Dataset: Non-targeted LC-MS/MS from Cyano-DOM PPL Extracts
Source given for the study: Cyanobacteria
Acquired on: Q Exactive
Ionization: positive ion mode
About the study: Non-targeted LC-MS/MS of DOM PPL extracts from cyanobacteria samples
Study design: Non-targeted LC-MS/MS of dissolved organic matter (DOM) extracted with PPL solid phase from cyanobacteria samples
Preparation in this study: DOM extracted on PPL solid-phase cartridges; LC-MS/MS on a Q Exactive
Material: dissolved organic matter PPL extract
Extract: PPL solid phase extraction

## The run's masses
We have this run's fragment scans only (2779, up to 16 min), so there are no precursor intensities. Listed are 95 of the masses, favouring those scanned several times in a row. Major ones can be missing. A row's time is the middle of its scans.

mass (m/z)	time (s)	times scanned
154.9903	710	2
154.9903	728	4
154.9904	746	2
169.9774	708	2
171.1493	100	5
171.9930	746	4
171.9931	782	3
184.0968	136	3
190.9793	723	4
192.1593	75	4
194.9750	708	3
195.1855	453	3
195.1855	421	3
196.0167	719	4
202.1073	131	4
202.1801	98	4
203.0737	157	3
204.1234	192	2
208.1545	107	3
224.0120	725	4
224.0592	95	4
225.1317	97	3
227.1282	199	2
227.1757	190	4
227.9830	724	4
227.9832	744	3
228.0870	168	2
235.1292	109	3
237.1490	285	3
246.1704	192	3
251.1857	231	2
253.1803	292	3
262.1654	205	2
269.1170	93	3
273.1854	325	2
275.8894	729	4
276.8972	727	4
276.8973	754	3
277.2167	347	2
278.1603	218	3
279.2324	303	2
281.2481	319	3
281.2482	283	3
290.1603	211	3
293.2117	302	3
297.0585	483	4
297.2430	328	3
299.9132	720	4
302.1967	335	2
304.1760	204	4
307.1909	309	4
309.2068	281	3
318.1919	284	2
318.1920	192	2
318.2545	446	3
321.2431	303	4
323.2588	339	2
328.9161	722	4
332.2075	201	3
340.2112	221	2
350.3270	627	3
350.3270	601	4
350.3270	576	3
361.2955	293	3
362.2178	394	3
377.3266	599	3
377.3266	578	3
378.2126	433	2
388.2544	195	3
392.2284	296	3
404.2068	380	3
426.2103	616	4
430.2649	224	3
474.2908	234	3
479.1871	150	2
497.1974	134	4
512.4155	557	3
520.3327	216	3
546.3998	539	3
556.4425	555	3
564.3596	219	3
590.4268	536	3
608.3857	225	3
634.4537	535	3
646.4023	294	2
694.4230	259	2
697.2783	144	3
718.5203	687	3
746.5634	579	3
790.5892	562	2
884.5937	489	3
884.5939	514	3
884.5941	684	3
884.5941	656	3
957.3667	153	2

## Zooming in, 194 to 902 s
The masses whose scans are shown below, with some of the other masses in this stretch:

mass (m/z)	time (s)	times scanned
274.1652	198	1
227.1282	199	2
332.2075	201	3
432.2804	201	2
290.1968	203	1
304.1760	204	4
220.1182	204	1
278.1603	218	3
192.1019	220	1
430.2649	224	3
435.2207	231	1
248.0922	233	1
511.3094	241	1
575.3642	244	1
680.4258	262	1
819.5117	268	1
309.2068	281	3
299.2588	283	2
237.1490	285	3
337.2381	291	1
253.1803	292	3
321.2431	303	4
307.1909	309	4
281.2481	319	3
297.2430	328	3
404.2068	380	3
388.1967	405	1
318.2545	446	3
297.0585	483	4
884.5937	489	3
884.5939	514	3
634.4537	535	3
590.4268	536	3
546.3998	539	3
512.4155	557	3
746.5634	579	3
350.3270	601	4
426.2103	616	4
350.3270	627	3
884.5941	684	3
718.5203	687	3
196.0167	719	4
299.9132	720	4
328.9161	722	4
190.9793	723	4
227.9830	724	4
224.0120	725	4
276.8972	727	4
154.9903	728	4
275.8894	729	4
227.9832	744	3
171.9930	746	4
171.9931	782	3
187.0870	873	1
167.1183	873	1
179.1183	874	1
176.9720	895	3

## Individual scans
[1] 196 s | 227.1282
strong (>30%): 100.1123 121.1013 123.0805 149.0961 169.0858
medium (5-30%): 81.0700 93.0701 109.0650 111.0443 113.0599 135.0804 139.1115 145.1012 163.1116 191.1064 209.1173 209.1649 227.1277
C12H19O4+; most likely C12H18O4 as [M+H]+. No structure assigned. Estimated probability 0.83.

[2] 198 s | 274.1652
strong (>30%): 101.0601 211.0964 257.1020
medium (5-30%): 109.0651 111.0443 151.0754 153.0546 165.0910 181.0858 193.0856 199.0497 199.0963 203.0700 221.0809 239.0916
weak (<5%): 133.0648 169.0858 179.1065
Best ion formula, uncertain: C13H24NO5+. Estimated probability 0.62.

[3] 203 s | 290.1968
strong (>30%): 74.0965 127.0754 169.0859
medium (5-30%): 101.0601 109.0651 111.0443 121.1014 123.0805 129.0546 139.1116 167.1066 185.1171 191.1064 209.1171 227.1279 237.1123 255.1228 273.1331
Best ion formula, uncertain: C14H28NO5+. Estimated probability 0.55.

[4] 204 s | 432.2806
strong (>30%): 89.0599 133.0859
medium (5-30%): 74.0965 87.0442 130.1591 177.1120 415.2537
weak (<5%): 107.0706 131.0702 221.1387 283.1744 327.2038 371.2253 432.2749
Likely Nonaethylene glycol, OCCOCCOCCOCCOCCOCCOCCOCCOCCO (C18H38O10, [M+NH4]+). Estimated probability 0.88. Class: Organooxygen compounds.
Possible structures for C18H38O10 [M+NH4]+ (probability):
- Nonaethylene glycol, OCCOCCOCCOCCOCCOCCOCCOCCOCCO 88%
- something else 12%

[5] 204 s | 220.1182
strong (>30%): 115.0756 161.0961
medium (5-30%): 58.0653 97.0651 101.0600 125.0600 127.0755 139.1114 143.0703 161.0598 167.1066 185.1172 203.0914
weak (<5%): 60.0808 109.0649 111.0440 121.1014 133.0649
C9H18NO5+; most likely C9H14O5 as [M+NH4]+. No structure assigned. Estimated probability 0.94.

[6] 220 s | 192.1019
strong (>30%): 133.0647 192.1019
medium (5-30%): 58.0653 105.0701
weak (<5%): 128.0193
Best ion formula, uncertain: C11H14NO2+. Estimated probability 0.82.

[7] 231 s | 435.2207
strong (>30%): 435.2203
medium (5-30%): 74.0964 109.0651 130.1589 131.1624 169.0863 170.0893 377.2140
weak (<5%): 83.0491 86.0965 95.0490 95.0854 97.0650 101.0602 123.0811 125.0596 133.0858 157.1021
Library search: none. Formula: undetermined. Small ions: 130.1589 C8H20N+, 109.0651 C7H9O+, 97.0650 C6H9O+, 86.0965 C5H12N+, 74.0964 C4H12N+.

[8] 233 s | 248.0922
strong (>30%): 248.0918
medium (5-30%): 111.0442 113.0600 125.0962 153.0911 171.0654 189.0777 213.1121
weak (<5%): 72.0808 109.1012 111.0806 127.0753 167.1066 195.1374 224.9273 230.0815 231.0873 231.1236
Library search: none. Formula: undetermined. Losses from the precursor: H2O to 230.0815. Small ions: 127.0753 C7H11O2+, 113.0600 C6H9O2+, 111.0806 C7H11O+, 111.0442 C6H7O2+.

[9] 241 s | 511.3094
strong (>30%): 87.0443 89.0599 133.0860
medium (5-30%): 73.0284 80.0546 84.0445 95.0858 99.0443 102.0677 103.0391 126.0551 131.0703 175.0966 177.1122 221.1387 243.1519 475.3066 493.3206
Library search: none. Formula: undetermined. Small ions: 133.0860 C6H13O3+, 131.0703 C6H11O3+, 126.0551 C6H8NO2+, 89.0599 C4H9O2+, 87.0443 C4H7O2+.

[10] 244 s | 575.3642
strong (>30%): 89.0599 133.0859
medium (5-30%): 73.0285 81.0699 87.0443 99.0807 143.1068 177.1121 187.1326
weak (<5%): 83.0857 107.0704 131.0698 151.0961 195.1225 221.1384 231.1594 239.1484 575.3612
Best ion formula, uncertain: C26H55O13+. Estimated probability 0.81. Class: Organooxygen compounds.

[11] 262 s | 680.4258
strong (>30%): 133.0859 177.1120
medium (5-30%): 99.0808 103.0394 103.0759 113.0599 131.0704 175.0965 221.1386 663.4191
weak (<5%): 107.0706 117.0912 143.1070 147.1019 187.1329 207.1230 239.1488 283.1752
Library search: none. Ranked ion formulas (unconfirmed): C33H62NO13+ 0.11. Small ions: 133.0859 C6H13O3+, 131.0704 C6H11O3+, 103.0759 C5H11O2+, 103.0394 C4H7O3+, 99.0808 C6H11O+.

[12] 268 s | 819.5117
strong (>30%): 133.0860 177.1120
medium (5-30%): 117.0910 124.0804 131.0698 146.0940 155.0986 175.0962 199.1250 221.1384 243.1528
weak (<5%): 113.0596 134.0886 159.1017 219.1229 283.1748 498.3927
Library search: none. Formula: undetermined. Small ions: 133.0860 C6H13O3+, 117.0910 C6H13O2+.

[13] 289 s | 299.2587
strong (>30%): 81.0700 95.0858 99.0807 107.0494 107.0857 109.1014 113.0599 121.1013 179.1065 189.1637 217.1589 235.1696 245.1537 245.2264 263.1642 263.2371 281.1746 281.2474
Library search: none. Formula: undetermined. Losses from the precursor: H2O to 281.2474, 2 H2O to 263.2371, 3 H2O to 245.2264. Small ions: 113.0599 C6H9O2+, 109.1014 C8H13+, 99.0807 C6H11O+, 95.0858 C7H11+, 81.0700 C6H9+.

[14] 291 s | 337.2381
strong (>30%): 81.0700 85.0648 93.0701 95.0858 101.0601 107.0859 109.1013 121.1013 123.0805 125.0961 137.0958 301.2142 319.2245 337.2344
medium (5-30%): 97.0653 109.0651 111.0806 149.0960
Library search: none. Formula: undetermined. Small ions: 125.0961 C8H13O+, 109.1013 C8H13+, 101.0601 C5H9O2+, 95.0858 C7H11+, 81.0700 C6H9+.

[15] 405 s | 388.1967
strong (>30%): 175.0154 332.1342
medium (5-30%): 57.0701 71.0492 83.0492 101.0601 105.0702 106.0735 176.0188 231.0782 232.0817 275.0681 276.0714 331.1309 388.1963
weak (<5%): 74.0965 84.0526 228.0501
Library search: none. Formula: undetermined. Losses from the precursor: C4H8 to 332.1342. Small ions: 105.0702 C8H9+, 101.0601 C5H9O2+, 83.0492 C5H7O+, 71.0492 C4H7O+, 57.0701 C4H9+.

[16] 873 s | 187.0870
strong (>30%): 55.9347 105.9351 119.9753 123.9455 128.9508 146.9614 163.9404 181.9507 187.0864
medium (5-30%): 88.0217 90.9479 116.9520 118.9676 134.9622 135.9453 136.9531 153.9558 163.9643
Best ion formula, uncertain: C11H11N2O+. This spectrum alone may not be enough to confirm it. Much of the strong signal is not assigned to this ion.

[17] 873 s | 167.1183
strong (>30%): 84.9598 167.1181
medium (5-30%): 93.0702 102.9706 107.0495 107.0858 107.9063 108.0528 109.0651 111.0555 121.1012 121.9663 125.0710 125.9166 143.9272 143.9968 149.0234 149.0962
Best ion formula, uncertain: C9H15N2O+.

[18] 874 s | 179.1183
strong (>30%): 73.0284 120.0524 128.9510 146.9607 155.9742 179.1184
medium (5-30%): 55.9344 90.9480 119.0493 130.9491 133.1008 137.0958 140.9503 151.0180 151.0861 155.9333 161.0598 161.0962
Best ion formula, uncertain: C10H15N2O+.

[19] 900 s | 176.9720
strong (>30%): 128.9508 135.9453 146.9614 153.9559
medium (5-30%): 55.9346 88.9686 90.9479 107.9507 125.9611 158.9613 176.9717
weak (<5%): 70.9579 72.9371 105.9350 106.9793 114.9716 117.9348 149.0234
Likely inorganic or metal-containing ion. Estimated probability 0.80.

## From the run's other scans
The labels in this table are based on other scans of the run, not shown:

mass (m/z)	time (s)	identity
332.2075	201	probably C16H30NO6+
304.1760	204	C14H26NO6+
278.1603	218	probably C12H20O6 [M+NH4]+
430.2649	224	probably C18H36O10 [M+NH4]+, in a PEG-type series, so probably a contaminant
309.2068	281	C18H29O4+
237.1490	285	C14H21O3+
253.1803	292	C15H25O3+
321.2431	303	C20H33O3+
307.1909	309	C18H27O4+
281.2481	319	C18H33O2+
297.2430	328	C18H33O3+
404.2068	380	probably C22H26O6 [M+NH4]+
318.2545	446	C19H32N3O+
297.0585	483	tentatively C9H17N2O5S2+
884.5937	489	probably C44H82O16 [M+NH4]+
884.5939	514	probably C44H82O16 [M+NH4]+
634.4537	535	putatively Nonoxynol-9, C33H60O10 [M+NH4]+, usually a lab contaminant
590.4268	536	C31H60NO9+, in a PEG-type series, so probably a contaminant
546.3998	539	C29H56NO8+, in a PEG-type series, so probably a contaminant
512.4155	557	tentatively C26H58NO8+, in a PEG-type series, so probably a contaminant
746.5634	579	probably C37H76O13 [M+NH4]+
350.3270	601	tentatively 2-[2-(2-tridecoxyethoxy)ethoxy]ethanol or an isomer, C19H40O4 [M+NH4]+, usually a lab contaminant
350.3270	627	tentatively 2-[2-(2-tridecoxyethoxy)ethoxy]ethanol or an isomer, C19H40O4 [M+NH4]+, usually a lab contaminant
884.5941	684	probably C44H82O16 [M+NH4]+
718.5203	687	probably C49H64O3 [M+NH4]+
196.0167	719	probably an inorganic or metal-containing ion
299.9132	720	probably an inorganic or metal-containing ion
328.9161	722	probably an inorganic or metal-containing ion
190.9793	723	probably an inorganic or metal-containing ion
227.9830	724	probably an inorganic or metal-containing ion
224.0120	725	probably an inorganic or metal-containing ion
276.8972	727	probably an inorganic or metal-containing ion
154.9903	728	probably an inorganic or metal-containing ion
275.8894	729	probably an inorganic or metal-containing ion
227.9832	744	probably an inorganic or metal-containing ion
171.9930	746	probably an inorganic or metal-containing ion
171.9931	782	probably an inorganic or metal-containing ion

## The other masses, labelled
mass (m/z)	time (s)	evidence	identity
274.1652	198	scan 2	tentatively C13H24NO5+
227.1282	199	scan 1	probably C12H18O4 [M+H]+
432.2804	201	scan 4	likely Nonaethylene glycol, C18H38O10 [M+NH4]+, usually a lab contaminant
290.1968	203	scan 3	tentatively C14H28NO5+
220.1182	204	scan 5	probably C9H14O5 [M+NH4]+
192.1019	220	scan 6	tentatively C11H14NO2+
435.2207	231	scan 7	no label
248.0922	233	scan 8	no label
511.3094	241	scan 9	no label
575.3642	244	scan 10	tentatively C26H55O13+
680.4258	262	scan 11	no label
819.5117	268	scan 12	no label
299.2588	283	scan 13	no label
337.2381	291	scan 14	no label
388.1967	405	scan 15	no label
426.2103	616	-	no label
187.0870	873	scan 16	tentatively C11H11N2O+ (the spectrum may be mixed)
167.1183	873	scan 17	tentatively C9H15N2O+
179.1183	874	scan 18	tentatively C10H15N2O+
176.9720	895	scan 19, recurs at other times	probably an inorganic or metal-containing ion (perhaps background, or a peak's tail)